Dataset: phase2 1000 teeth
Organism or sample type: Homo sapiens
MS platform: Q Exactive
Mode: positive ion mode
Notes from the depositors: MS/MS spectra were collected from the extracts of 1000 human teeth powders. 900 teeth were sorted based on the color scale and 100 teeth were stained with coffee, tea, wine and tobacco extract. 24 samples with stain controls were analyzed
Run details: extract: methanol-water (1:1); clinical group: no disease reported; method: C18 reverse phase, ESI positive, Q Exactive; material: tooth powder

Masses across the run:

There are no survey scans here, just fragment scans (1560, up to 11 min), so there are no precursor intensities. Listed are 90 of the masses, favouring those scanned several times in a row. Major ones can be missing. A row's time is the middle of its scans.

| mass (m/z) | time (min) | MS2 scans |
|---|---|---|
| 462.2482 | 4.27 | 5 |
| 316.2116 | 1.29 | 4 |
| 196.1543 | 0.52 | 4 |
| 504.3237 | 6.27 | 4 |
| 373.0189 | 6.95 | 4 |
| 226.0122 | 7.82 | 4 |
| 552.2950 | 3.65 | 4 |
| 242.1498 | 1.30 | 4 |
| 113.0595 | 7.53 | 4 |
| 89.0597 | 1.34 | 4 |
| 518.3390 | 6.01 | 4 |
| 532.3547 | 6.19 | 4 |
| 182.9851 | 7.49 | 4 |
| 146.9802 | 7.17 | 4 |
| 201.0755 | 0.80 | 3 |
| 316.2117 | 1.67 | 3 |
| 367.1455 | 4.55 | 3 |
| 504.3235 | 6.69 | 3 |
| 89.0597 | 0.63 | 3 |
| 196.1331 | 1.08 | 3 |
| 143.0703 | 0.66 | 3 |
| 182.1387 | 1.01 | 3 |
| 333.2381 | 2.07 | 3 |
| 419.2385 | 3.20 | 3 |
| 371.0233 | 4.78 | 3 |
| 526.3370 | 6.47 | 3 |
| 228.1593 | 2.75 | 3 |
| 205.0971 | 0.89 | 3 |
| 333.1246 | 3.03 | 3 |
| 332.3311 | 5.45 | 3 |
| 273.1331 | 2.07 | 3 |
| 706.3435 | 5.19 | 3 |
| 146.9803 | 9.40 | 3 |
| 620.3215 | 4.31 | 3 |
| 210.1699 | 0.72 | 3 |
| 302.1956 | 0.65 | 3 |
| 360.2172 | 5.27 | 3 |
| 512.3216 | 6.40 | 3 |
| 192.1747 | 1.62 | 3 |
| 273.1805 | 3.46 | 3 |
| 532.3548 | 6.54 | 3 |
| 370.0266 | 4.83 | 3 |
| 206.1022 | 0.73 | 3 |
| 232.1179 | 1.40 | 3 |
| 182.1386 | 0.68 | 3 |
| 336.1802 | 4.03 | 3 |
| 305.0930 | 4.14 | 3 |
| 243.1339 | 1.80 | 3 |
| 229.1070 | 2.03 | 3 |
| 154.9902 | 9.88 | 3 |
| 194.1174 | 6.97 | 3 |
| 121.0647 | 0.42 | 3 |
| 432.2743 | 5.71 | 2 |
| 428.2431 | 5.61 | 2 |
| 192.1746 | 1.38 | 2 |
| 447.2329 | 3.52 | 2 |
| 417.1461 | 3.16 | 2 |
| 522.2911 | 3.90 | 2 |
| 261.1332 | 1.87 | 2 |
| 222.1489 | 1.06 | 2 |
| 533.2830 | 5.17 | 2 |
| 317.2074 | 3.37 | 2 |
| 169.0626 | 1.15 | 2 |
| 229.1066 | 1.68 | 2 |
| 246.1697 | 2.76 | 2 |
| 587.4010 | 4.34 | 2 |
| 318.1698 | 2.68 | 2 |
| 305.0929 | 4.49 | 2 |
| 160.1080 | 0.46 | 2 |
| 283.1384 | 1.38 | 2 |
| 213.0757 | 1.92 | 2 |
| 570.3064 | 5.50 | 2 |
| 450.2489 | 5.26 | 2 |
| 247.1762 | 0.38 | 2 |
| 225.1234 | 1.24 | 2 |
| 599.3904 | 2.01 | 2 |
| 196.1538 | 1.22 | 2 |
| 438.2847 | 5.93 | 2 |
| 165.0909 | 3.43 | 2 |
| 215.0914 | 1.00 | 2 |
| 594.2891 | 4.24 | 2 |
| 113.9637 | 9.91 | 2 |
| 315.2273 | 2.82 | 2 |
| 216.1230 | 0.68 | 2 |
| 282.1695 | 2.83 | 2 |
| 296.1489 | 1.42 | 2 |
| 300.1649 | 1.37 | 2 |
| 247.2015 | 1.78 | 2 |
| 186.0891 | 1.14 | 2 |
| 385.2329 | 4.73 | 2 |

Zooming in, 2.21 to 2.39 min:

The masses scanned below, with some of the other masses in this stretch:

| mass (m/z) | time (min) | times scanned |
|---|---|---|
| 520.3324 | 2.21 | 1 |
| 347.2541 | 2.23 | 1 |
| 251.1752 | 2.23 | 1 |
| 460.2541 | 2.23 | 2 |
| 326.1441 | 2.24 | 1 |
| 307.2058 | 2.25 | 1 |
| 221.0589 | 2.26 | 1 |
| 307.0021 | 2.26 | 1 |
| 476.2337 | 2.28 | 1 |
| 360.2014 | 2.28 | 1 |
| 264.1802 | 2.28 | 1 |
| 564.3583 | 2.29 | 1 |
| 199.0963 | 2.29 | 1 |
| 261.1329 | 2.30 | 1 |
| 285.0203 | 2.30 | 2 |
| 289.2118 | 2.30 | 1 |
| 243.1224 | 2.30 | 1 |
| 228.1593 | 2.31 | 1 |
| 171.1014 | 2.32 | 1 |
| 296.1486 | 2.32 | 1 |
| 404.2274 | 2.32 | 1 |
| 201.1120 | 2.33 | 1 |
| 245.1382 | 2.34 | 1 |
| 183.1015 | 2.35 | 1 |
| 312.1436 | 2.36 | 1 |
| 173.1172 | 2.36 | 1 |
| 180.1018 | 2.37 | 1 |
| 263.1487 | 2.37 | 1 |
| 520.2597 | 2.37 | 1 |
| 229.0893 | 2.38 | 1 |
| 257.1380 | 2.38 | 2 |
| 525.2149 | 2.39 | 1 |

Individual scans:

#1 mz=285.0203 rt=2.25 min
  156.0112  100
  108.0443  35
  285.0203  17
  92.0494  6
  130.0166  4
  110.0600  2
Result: Putatively Sulfachloropyridazine (C10H9ClN4O2S, [M+H]+): Nc1ccc(S(=O)(=O)Nc2ccc(Cl)nn2)cc1.
Peaks:
  92.0494: C6H6N+
  108.0443: C6H6NO+
  110.0600: C6H8NO+
  130.0166: C4H5ClN3+
  156.0112: C6H6NO2S+
  285.0203: precursor

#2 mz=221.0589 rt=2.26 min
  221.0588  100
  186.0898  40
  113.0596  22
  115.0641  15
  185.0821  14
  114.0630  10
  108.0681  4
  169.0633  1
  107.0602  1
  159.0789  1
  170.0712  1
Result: Tentative composition C10H10ClN4+. Estimated probability 0.64.
Candidates for C10H9ClN4 [M+H]+, with the chance of each:
  4-N-(6-chloropyridazin-3-yl)benzene-1,4-diamine, Nc1ccc(Nc2ccc(Cl)nn2)cc1 0.12
  Nc1ccc(Nc2nccc(Cl)n2)cc1 (in silico) 0.03
  something else 0.85
Peaks:
  185.0821: C10H9N4+ (HCl lost)
  186.0898: C10H10N4+•
  221.0588: precursor

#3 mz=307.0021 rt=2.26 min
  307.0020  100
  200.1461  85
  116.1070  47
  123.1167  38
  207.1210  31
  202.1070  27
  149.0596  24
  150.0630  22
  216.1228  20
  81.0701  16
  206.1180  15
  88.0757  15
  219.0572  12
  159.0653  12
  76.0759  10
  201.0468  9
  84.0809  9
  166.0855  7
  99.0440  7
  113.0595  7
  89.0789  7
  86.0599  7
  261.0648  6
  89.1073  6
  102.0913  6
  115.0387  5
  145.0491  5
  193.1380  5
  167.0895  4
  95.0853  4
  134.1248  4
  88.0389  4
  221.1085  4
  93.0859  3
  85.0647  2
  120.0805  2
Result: Appears at about the same time as scan 1, and the two masses fit one molecule, C10H9ClN4O2S, as [M+H]+ there and [M+Na]+ here. So this ion is probably C10H9ClN4NaO2S+.

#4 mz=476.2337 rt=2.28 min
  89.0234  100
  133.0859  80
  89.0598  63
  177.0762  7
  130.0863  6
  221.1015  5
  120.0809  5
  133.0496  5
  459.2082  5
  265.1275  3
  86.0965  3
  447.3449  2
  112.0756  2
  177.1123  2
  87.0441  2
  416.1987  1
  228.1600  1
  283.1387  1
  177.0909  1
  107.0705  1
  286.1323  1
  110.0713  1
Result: Precursor ion composition C18H38NO13+; no structure assigned.
Peaks:
  89.0234: C3H5O3+
  89.0598: C4H9O2+
  133.0496: C5H9O4+
  133.0859: C6H13O3+
  177.0762: C7H13O5+
  221.1015: C9H17O6+
  459.2082: C18H35O13+ (NH3 lost)

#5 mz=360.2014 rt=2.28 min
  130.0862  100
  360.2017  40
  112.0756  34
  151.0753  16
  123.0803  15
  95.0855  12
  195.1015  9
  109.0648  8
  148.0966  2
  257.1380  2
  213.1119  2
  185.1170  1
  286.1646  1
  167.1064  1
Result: The ion is C17H30NO7+. Estimated probability 0.97. Class: Carboxylic acids and derivatives.
Peaks:
  95.0855: C7H11+
  109.0648: C7H9O+
  112.0756: C6H10NO+
  123.0803: C8H11O+
  130.0862: C6H12NO2+
  151.0753: C9H11O2+
  195.1015: C11H15O3+
  360.2017: precursor

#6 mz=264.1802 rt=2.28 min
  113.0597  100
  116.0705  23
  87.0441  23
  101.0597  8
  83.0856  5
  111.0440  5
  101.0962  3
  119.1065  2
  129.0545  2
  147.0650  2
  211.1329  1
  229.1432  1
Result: Tentative composition C12H26NO5+. Estimated probability 0.88.
Peaks:
  83.0856: C6H11+
  87.0441: C4H7O2+
  101.0597: C5H9O2+
  111.0440: C6H7O2+
  113.0597: C6H9O2+

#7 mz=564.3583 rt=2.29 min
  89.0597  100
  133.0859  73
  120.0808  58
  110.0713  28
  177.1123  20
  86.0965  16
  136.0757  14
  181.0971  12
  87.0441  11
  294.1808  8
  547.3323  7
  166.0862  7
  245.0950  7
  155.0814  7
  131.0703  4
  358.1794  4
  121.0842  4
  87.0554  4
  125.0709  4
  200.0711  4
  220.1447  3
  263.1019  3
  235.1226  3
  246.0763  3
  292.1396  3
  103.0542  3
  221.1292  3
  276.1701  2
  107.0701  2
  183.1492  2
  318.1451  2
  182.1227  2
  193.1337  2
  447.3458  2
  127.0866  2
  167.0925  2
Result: Tentative composition C24H54NO13+. Another ion of the same compound would help confirm this. Estimated probability 0.81.
Peaks:
  87.0441: C4H7O2+
  89.0597: C4H9O2+
  131.0703: C6H11O3+
  133.0859: C6H13O3+
  166.0862: C9H12NO2+
  177.1123: C8H17O4+
  547.3323: C24H51O13+ (NH3 lost)

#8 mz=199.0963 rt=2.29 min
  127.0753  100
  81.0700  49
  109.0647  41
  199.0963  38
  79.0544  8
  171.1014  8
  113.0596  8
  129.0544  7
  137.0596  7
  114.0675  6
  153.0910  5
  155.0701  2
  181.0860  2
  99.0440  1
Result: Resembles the [M+H]+ spectrum of 3,4-dimethoxy-5-hydroxybenzaldehyde (COC(=CO)C(=CCC=O)OC, m/z 173.0808); the precursor differs by +C2H2. (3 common, 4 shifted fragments) Formula C10H14O4, [M+H]+. The scaffold is a hypothesis.
Peaks:
  81.0700: C6H9+
  99.0440: C5H7O2+
  109.0647: C7H9O+ (C3H6O3 lost)
  113.0596: C6H9O2+ (C4H6O2 lost)
  127.0753: C7H11O2+ (C3H4O2 lost)
  137.0596: C8H9O2+ (C2H6O2 lost)
  155.0701: C8H11O3+ (C2H4O lost)
  181.0860: C10H13O3+ (H2O lost)
  199.0963: precursor

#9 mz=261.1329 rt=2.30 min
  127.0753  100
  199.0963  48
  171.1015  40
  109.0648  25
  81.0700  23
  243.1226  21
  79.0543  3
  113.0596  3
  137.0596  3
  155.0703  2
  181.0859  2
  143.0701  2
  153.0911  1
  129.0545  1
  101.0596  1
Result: Ion C12H21O6+, likely [M+H]+ of C12H20O6; structure open. Estimated probability 0.76.
Peaks:
  81.0700: C6H9+
  109.0648: C7H9O+
  127.0753: C7H11O2+
  171.1015: C9H15O3+ (C3H6O3 lost)
  199.0963: C10H15O4+ (C2H6O2 lost)
  243.1226: C12H19O5+ (H2O lost)

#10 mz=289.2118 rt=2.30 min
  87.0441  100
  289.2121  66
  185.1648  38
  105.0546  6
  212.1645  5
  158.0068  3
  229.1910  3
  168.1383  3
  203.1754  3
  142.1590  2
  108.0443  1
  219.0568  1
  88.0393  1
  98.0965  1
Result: Ion C14H29N2O4+, likely [M+H]+ of C14H28N2O4; structure open. Estimated probability 0.84. Class: Carboxylic acids and derivatives.
Candidates for C14H28N2O4 [M+H]+, with the chance of each:
  CC(=O)OCCOC(=O)NCCCCCCCCCN (in silico) 0.16
  something else 0.84
Peaks:
  87.0441: C4H7O2+
  105.0546: C4H9O3+
  185.1648: C10H21N2O+
  212.1645: C12H22NO2+ (C2H7NO2 lost)
  289.2121: precursor

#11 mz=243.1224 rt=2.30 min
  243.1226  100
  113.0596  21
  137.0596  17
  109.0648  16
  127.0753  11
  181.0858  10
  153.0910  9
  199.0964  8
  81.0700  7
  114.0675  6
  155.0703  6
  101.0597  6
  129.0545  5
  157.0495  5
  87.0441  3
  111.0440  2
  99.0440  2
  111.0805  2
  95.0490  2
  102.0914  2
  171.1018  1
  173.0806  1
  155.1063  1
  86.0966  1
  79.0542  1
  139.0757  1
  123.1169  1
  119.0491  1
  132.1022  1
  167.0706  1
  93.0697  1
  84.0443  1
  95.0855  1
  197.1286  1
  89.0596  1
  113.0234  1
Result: Elutes with scan 9, and together they fit one molecule, C12H20O6, as [M+H]+ there and [M+H-H2O]+ here. That would make the ion C12H19O5+.
Peaks:
  79.0542: C6H7+
  81.0700: C6H9+
  87.0441: C4H7O2+
  95.0490: C6H7O+
  99.0440: C5H7O2+
  101.0597: C5H9O2+
  109.0648: C7H9O+
  111.0440: C6H7O2+
  111.0805: C7H11O+
  113.0596: C6H9O2+
  127.0753: C7H11O2+
  129.0545: C6H9O3+
  137.0596: C8H9O2+
  153.0910: C9H13O2+ (C3H6O3 lost)
  155.0703: C8H11O3+ (C4H8O2 lost)
  155.1063: C9H15O2+ (C3H4O3 lost)
  157.0495: C7H9O4+ (C5H10O lost)
  171.1018: C9H15O3+ (C3H4O2 lost)
  173.0806: C8H13O4+ (C4H6O lost)
  181.0858: C10H13O3+ (C2H6O2 lost)
  199.0964: C10H15O4+ (C2H4O lost)
  243.1226: precursor

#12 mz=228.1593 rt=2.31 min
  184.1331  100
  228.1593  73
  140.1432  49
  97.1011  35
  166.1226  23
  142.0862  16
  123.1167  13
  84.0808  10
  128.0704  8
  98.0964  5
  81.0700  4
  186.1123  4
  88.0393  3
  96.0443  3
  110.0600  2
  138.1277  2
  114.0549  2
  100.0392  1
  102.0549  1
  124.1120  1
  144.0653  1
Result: The ion is C12H22NO3+. Estimated probability 0.99.
Peaks:
  84.0808: C5H10N+
  97.1011: C7H13+
  98.0964: C6H12N+
  123.1167: C9H15+
  128.0704: C6H10NO2+
  140.1432: C9H18N+ (C3H4O3 lost)
  142.0862: C7H12NO2+ (C5H10O lost)
  166.1226: C10H16NO+ (C2H6O2 lost)
  184.1331: C10H18NO2+ (C2H4O lost)
  228.1593: precursor

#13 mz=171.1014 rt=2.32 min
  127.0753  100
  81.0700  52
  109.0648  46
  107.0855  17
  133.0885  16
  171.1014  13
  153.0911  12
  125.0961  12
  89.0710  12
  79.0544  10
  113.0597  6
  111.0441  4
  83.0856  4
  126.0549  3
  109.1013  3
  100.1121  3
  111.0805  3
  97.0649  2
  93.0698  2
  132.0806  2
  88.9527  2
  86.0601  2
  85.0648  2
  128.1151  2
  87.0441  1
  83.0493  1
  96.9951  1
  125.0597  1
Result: The ion is C9H15O3+. Possibly formed in the source. Estimated probability 1.00.
Peaks:
  79.0544: C6H7+ (C3H8O3 lost)
  81.0700: C6H9+ (C3H6O3 lost)
  107.0855: C8H11+ (CH2O2 + H2O lost)
  109.0648: C7H9O+ (C2H6O2 lost)
  111.0441: C6H7O2+ (C3H8O lost)
  113.0597: C6H9O2+ (C3H6O lost)
  125.0961: C8H13O+ (CH2O2 lost)
  127.0753: C7H11O2+ (C2H4O lost)
  153.0911: C9H13O2+ (H2O lost)
  171.1014: precursor

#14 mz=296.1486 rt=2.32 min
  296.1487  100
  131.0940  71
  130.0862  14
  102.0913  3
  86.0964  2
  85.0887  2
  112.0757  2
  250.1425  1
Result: Tentative composition C15H22NO5+. This scan alone may not settle the call. Estimated probability 0.69.
Peaks:
  102.0913: C5H12NO+
  130.0862: C6H12NO2+
  296.1487: precursor

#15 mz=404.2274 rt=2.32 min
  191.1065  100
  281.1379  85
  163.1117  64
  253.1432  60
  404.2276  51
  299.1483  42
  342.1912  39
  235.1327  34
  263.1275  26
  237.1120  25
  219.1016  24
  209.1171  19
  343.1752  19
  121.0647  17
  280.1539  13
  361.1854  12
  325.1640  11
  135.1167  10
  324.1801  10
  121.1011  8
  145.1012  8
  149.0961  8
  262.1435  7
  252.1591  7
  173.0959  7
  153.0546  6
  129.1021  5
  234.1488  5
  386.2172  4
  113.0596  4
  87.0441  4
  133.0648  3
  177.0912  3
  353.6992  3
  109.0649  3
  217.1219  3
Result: Ion C19H34NO8+, likely [M+H]+ of C19H33NO8; structure open. Estimated probability 0.95.
Peaks:
  121.0647: C8H9O+
  121.1011: C9H13+
  135.1167: C10H15+
  145.1012: C11H13+
  149.0961: C10H13O+
  153.0546: C8H9O3+
  163.1117: C11H15O+
  173.0959: C12H13O+
  191.1065: C12H15O2+
  209.1171: C12H17O3+
  219.1016: C13H15O3+
  252.1591: C14H22NO3+
  253.1432: C14H21O4+
  299.1483: C15H23O6+
  324.1801: C17H26NO5+
  325.1640: C17H25O6+
  342.1912: C17H28NO6+ (C2H6O2 lost)
  343.1752: C17H27O7+ (C2H7NO lost)
  361.1854: C17H29O8+ (C2H5N lost)
  386.2172: C19H32NO7+ (H2O lost)
  404.2276: precursor

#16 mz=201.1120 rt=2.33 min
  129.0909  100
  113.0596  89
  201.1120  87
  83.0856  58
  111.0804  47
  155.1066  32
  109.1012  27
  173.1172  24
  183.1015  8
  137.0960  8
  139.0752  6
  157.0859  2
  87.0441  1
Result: The ion is C10H17O4+. Estimated probability 1.00.
Peaks:
  83.0856: C6H11+
  109.1012: C8H13+ (C2H4O4 lost)
  111.0804: C7H11O+ (C3H6O3 lost)
  113.0596: C6H9O2+ (C4H8O2 lost)
  129.0909: C7H13O2+ (C3H4O2 lost)
  137.0960: C9H13O+ (CH2O2 + H2O lost)
  139.0752: C8H11O2+ (C2H6O2 lost)
  155.1066: C9H15O2+ (CH2O2 lost)
  173.1172: C9H17O3+ (CO lost)
  183.1015: C10H15O3+ (H2O lost)
  201.1120: precursor

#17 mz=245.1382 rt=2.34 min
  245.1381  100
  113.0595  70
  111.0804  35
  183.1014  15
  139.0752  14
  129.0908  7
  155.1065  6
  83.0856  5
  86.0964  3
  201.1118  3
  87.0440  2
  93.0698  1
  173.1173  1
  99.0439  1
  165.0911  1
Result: The ion is C12H21O5+. This scan alone may not settle the call. Estimated probability 0.93.
Peaks:
  83.0856: C6H11+
  111.0804: C7H11O+
  113.0595: C6H9O2+
  129.0908: C7H13O2+
  139.0752: C8H11O2+
  155.1065: C9H15O2+ (C3H6O3 lost)
  183.1014: C10H15O3+ (C2H6O2 lost)
  201.1118: C10H17O4+ (C2H4O lost)
  245.1381: precursor

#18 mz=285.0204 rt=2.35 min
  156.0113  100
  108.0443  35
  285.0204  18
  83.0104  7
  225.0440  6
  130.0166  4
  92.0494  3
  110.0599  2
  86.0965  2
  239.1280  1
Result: Neutral formula C10H9ClN4O2S ([M+H]+); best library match Sulfachloropyridazine, SMILES Nc1ccc(S(=O)(=O)Nc2ccc(Cl)nn2)cc1.
Peaks:
  92.0494: C6H6N+
  108.0443: C6H6NO+
  110.0599: C6H8NO+
  130.0166: C4H5ClN3+
  156.0113: C6H6NO2S+
  285.0204: precursor

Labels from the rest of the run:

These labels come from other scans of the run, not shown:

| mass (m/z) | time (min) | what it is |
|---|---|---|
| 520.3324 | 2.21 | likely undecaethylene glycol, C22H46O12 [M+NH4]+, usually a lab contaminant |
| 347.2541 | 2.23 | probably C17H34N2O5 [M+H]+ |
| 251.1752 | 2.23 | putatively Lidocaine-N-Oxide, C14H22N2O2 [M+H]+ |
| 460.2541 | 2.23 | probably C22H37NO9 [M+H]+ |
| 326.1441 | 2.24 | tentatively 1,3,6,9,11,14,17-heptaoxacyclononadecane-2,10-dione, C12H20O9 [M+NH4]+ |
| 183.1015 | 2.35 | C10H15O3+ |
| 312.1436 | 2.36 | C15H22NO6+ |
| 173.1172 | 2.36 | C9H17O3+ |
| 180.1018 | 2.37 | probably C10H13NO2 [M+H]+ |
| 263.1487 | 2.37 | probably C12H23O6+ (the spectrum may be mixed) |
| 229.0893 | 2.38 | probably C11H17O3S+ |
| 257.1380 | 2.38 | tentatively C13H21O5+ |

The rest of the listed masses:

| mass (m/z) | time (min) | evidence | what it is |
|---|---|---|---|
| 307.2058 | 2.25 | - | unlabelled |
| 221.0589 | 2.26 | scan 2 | tentatively C10H10ClN4+ |
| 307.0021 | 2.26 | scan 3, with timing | probably [M+Na]+ of the molecule that gives 285.0203 (putatively Sulfachloropyridazine), often an added standard |
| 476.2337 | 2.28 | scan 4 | C18H38NO13+ |
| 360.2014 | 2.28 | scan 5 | C17H30NO7+ |
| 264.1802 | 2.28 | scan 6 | tentatively C12H26NO5+ |
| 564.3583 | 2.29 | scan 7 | tentatively C24H54NO13+ |
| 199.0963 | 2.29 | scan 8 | probably C10H14O4 [M+H]+ |
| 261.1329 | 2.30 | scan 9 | probably C12H20O6 [M+H]+ |
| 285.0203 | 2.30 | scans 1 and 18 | putatively Sulfachloropyridazine, C10H9ClN4O2S [M+H]+, often an added standard |
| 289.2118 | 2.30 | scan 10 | probably C14H28N2O4 [M+H]+ |
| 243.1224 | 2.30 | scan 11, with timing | probably [M+H-H2O]+ of the molecule that gives 261.1329 (C12H20O6) |
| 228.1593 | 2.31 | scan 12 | C12H22NO3+ |
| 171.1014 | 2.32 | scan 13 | C9H15O3+ |
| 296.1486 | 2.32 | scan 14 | tentatively C15H22NO5+ |
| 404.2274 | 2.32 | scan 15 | probably C19H33NO8 [M+H]+ |
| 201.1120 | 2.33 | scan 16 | C10H17O4+ |
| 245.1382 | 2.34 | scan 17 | probably C12H21O5+ |
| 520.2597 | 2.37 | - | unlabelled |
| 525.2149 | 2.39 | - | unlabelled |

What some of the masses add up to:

- At 2.30 min, 2 masses probably come from one molecule, C12H20O6: 261.1329 [M+H]+ and 243.1224 [M+H-H2O]+.
- At 2.30 min, 2 masses probably come from one molecule, putatively Sulfachloropyridazine (C10H9ClN4O2S), often an added standard: 285.0203 [M+H]+ and 307.0021 [M+Na]+.